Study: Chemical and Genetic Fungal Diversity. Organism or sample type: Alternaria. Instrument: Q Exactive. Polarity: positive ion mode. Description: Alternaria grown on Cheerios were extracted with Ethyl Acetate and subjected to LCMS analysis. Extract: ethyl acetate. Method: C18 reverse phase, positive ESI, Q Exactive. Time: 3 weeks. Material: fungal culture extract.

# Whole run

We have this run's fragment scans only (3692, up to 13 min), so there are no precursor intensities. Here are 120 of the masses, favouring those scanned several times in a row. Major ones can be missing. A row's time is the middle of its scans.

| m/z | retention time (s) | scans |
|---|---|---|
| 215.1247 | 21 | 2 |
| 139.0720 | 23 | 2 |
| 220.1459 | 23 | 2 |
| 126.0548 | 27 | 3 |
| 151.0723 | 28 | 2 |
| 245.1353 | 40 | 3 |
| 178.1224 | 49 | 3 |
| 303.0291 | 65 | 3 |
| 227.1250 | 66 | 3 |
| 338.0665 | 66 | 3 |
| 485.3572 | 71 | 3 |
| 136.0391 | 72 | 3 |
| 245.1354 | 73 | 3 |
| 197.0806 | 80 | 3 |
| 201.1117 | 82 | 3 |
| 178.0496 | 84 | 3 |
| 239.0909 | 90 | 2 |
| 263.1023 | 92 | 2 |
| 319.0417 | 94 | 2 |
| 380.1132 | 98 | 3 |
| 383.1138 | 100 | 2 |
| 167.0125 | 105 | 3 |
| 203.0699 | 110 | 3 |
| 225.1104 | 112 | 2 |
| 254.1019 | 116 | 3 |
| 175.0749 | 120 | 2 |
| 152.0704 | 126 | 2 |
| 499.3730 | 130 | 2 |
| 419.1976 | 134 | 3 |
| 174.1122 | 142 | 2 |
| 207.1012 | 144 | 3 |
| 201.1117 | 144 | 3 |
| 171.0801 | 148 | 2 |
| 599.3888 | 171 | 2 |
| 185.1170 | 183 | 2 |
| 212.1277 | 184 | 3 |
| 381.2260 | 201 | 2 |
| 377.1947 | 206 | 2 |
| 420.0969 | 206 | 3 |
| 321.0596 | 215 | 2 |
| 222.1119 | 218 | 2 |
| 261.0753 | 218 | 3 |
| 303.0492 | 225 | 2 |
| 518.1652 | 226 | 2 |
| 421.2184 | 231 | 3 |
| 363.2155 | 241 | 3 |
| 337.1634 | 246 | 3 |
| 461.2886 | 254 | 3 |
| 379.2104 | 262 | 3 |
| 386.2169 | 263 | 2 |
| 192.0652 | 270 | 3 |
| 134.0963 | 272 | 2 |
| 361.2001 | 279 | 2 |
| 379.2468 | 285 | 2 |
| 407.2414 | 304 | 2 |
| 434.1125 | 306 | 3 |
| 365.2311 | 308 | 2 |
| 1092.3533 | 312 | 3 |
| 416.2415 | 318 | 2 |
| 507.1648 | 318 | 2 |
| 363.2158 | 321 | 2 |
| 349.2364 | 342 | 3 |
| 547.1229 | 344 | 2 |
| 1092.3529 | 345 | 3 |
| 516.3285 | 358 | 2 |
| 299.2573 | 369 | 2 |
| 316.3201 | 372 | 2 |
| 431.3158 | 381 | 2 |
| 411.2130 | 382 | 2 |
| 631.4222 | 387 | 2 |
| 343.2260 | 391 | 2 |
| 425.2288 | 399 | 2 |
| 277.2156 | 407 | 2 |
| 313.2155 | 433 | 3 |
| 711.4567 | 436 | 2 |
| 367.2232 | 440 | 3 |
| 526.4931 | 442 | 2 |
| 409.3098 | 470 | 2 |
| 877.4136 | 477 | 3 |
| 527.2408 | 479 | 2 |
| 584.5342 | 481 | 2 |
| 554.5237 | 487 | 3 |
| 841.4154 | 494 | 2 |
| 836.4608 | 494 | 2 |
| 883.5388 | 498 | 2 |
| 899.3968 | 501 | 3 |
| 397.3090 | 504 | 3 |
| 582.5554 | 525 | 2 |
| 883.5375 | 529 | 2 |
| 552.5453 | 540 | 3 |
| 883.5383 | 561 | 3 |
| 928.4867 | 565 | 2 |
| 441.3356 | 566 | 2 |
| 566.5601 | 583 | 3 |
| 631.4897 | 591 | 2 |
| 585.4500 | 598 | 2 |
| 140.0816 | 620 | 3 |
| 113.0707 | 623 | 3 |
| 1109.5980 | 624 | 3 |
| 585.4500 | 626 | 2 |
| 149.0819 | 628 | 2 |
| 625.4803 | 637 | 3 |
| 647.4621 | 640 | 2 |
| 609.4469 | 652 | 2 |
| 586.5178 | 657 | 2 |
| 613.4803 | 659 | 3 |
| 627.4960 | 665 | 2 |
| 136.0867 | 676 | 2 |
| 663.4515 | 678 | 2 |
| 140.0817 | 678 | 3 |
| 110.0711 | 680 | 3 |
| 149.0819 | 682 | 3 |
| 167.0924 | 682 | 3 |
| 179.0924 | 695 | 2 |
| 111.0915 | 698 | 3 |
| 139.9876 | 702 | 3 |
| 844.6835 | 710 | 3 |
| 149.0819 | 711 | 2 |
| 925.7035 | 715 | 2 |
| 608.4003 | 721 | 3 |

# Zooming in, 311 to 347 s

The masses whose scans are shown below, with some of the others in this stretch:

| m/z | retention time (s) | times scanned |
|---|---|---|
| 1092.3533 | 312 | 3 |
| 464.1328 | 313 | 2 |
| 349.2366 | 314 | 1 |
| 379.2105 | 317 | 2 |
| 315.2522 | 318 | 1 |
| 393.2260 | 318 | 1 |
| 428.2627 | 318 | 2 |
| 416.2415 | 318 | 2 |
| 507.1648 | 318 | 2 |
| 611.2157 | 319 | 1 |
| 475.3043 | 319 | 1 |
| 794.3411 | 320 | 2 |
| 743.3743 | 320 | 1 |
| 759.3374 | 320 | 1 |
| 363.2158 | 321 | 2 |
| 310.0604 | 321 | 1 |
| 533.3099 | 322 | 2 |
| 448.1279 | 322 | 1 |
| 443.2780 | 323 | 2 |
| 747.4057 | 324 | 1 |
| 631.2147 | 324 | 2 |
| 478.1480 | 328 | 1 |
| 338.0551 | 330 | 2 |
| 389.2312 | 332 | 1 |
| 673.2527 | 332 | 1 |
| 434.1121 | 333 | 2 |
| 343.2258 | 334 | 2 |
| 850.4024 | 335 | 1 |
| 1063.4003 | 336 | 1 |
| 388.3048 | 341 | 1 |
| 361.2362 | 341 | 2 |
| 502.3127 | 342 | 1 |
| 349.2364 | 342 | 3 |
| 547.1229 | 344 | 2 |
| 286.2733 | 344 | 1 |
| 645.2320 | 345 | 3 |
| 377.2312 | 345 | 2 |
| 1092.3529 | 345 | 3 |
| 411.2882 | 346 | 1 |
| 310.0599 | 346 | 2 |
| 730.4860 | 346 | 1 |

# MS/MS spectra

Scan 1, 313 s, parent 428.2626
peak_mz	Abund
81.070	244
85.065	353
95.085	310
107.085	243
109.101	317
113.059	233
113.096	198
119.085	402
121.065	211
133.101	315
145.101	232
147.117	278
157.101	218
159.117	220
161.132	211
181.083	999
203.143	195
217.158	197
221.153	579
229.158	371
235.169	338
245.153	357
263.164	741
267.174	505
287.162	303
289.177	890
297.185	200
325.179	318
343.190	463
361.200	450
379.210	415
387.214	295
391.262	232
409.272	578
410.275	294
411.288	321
Likely formula C22H34O7 ([M+NH4]+, ion C22H38NO7+). A better scan would help confirm this.

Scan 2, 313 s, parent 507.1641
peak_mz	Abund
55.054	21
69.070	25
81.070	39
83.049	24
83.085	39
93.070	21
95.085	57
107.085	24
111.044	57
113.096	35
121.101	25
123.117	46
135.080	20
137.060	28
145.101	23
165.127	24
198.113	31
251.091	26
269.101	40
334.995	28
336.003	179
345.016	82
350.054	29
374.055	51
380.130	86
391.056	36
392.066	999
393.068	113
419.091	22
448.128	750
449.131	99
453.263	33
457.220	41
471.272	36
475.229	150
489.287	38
Small ions: 111.044 C6H7O2+, 95.085 C7H11+. No formula scored well. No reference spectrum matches.

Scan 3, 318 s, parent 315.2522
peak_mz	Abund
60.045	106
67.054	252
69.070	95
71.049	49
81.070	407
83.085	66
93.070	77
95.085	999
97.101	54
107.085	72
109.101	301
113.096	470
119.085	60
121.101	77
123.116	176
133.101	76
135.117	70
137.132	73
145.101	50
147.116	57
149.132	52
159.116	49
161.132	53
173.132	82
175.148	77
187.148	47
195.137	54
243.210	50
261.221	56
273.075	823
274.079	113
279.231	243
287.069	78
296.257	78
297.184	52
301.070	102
Precursor loses 2 H2O to 279.231. Likely formula C18H34O4 ([M+H]+, ion C18H35O4+). Likely class: Fatty Acyls.

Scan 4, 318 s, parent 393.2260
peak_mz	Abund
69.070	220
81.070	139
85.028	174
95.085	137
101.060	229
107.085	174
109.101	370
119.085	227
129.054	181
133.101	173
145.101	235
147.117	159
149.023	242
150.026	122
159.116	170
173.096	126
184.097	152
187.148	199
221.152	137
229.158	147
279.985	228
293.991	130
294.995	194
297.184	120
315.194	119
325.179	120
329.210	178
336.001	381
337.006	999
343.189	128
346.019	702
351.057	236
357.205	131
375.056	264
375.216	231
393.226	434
Precursor loses H2O to 375.216, 2 H2O to 357.205, CH2O2 + H2O to 329.210. Likely formula C22H32O6 ([M+H]+, ion C22H33O6+). A better scan would help confirm this.
Possible structures for C22H32O6 [M+H]+ (probability): Epoxyphomalin C, C=C1C(O)C(O)C2(CC3C(C)=CCC4C(C)(C(=O)O)CCCC34C)OC2C1O: 37% | COC1CC(O)C2=C(CC3C(C(C)CCCC(C)C(=O)O)=CCC3(C)O2)C1=O (in silico): 4% | Monocycloalternarene D, COC1CC(O)C(O)=C(CC=C(C)CCC=C(C)CCC=C(C)C(=O)O)C1=O: 3% | other: 56%

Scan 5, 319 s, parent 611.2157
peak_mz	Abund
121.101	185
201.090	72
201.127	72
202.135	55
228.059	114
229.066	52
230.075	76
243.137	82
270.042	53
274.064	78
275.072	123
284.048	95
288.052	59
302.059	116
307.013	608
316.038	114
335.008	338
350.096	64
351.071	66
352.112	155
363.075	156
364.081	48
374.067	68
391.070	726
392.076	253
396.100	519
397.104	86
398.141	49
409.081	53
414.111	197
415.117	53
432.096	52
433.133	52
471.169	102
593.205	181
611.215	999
Precursor loses H2O to 593.205. Formula candidates: C30H35N4O8S+, score 0.32. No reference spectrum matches.

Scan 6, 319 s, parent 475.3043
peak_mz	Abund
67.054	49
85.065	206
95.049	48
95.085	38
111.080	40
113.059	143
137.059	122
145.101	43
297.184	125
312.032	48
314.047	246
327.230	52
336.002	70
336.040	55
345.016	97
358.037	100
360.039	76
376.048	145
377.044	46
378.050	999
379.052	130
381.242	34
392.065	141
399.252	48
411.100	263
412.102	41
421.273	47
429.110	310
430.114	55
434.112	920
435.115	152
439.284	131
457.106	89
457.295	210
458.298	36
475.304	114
Precursor loses H2O to 457.295, 2 H2O to 439.284. Composition C28H43O6+; not identified further. A better scan would help confirm this. Much of the strong signal is not assigned to this ion.

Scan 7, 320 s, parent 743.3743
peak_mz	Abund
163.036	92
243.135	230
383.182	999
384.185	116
Assigned ions: 383.182 C21H28NaO5+, 243.135 C14H20NaO2+, 163.036 C7H8NaO3+. Ion formula probably C42H56NaO10+. Likely class: Naphthopyrans.

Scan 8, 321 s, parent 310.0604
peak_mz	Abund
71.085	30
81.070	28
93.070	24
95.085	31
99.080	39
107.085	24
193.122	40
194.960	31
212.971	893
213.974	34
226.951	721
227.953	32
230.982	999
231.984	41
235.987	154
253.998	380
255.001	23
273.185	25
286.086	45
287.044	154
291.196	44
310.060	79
Reads as inorganic or metal-containing ion.

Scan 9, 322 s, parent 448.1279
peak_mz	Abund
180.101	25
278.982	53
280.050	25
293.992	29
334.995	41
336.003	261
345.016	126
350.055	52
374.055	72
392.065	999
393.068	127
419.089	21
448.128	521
Reads as metal adduct ion.

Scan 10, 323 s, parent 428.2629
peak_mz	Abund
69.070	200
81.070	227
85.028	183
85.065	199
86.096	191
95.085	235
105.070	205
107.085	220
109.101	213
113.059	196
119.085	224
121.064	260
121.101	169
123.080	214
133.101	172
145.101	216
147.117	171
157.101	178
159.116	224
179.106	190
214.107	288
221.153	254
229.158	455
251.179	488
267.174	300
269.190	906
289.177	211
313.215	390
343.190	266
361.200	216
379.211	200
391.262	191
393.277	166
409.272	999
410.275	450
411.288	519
Composition C22H38NO7+; not identified further. A better scan would help confirm this.

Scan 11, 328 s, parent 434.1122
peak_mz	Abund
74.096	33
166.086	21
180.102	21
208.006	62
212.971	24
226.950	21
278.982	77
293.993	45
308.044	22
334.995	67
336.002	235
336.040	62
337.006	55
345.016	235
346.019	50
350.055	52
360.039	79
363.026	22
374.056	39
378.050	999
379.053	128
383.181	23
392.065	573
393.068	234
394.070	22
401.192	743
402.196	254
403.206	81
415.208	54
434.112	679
Precursor loses C3H6 to 392.065, C4H8 to 378.050. No formula scored well. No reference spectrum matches.

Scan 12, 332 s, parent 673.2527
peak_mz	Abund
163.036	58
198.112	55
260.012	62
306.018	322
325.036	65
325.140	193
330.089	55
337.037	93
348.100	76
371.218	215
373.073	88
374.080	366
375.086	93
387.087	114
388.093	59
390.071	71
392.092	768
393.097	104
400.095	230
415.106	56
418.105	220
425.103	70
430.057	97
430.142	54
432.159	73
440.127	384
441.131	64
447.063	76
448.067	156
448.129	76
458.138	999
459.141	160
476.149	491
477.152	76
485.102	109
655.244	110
Formula C30H34F2N8O8 ([M+H]+), rings plus double bonds: 17. No structure assigned.

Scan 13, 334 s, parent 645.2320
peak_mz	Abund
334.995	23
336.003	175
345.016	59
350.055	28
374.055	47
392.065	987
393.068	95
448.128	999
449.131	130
Ion formula probably C33H39O13+. The selected precursor is its M+2 isotope peak.

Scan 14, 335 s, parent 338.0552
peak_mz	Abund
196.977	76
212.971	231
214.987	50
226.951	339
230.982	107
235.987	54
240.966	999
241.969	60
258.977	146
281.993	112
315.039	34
Reads as inorganic or metal-containing ion.

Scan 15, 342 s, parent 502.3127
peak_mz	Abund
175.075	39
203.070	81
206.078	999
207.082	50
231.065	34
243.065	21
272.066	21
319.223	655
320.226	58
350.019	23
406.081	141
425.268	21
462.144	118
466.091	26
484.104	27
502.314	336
Ion formula probably C27H45NNaO6+.

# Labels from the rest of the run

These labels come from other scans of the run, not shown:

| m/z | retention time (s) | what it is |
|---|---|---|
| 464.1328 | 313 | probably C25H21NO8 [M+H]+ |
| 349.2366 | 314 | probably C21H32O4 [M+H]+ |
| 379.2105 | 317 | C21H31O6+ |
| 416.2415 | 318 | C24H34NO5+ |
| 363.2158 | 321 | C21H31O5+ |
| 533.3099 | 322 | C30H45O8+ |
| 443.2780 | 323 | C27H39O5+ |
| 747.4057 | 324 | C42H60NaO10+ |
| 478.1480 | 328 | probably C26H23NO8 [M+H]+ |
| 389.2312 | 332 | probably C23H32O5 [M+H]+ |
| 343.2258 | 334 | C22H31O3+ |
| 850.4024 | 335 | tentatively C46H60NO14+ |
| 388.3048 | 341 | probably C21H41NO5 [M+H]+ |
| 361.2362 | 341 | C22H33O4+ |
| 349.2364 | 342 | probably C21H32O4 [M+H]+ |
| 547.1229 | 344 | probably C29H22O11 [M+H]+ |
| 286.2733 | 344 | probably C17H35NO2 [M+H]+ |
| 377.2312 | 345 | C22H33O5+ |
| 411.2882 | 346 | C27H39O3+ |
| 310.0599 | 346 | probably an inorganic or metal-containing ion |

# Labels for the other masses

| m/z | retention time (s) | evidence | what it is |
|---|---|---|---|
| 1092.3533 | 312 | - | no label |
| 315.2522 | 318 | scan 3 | probably C18H34O4 [M+H]+ |
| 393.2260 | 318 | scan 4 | probably C22H32O6 [M+H]+ |
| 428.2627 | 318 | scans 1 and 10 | probably C22H34O7 [M+NH4]+ |
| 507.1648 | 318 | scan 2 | no label |
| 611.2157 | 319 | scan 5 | no label |
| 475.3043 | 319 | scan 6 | probably C28H43O6+ (the spectrum may be mixed) |
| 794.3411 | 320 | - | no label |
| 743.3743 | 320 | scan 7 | tentatively C42H56NaO10+ |
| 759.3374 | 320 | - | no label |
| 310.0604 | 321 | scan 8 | probably an inorganic or metal-containing ion |
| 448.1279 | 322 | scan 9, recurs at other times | probably a metal adduct ion (perhaps background, or a peak's tail) |
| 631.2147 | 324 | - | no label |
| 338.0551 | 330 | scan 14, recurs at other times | probably an inorganic or metal-containing ion (perhaps background, or a peak's tail) |
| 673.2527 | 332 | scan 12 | probably C30H34F2N8O8 [M+H]+ |
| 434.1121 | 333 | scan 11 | no label |
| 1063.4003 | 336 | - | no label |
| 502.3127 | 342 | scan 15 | tentatively C27H45NNaO6+ |
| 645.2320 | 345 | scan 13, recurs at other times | perhaps an isotope peak of C33H39O13+ (perhaps background, or a peak's tail) |
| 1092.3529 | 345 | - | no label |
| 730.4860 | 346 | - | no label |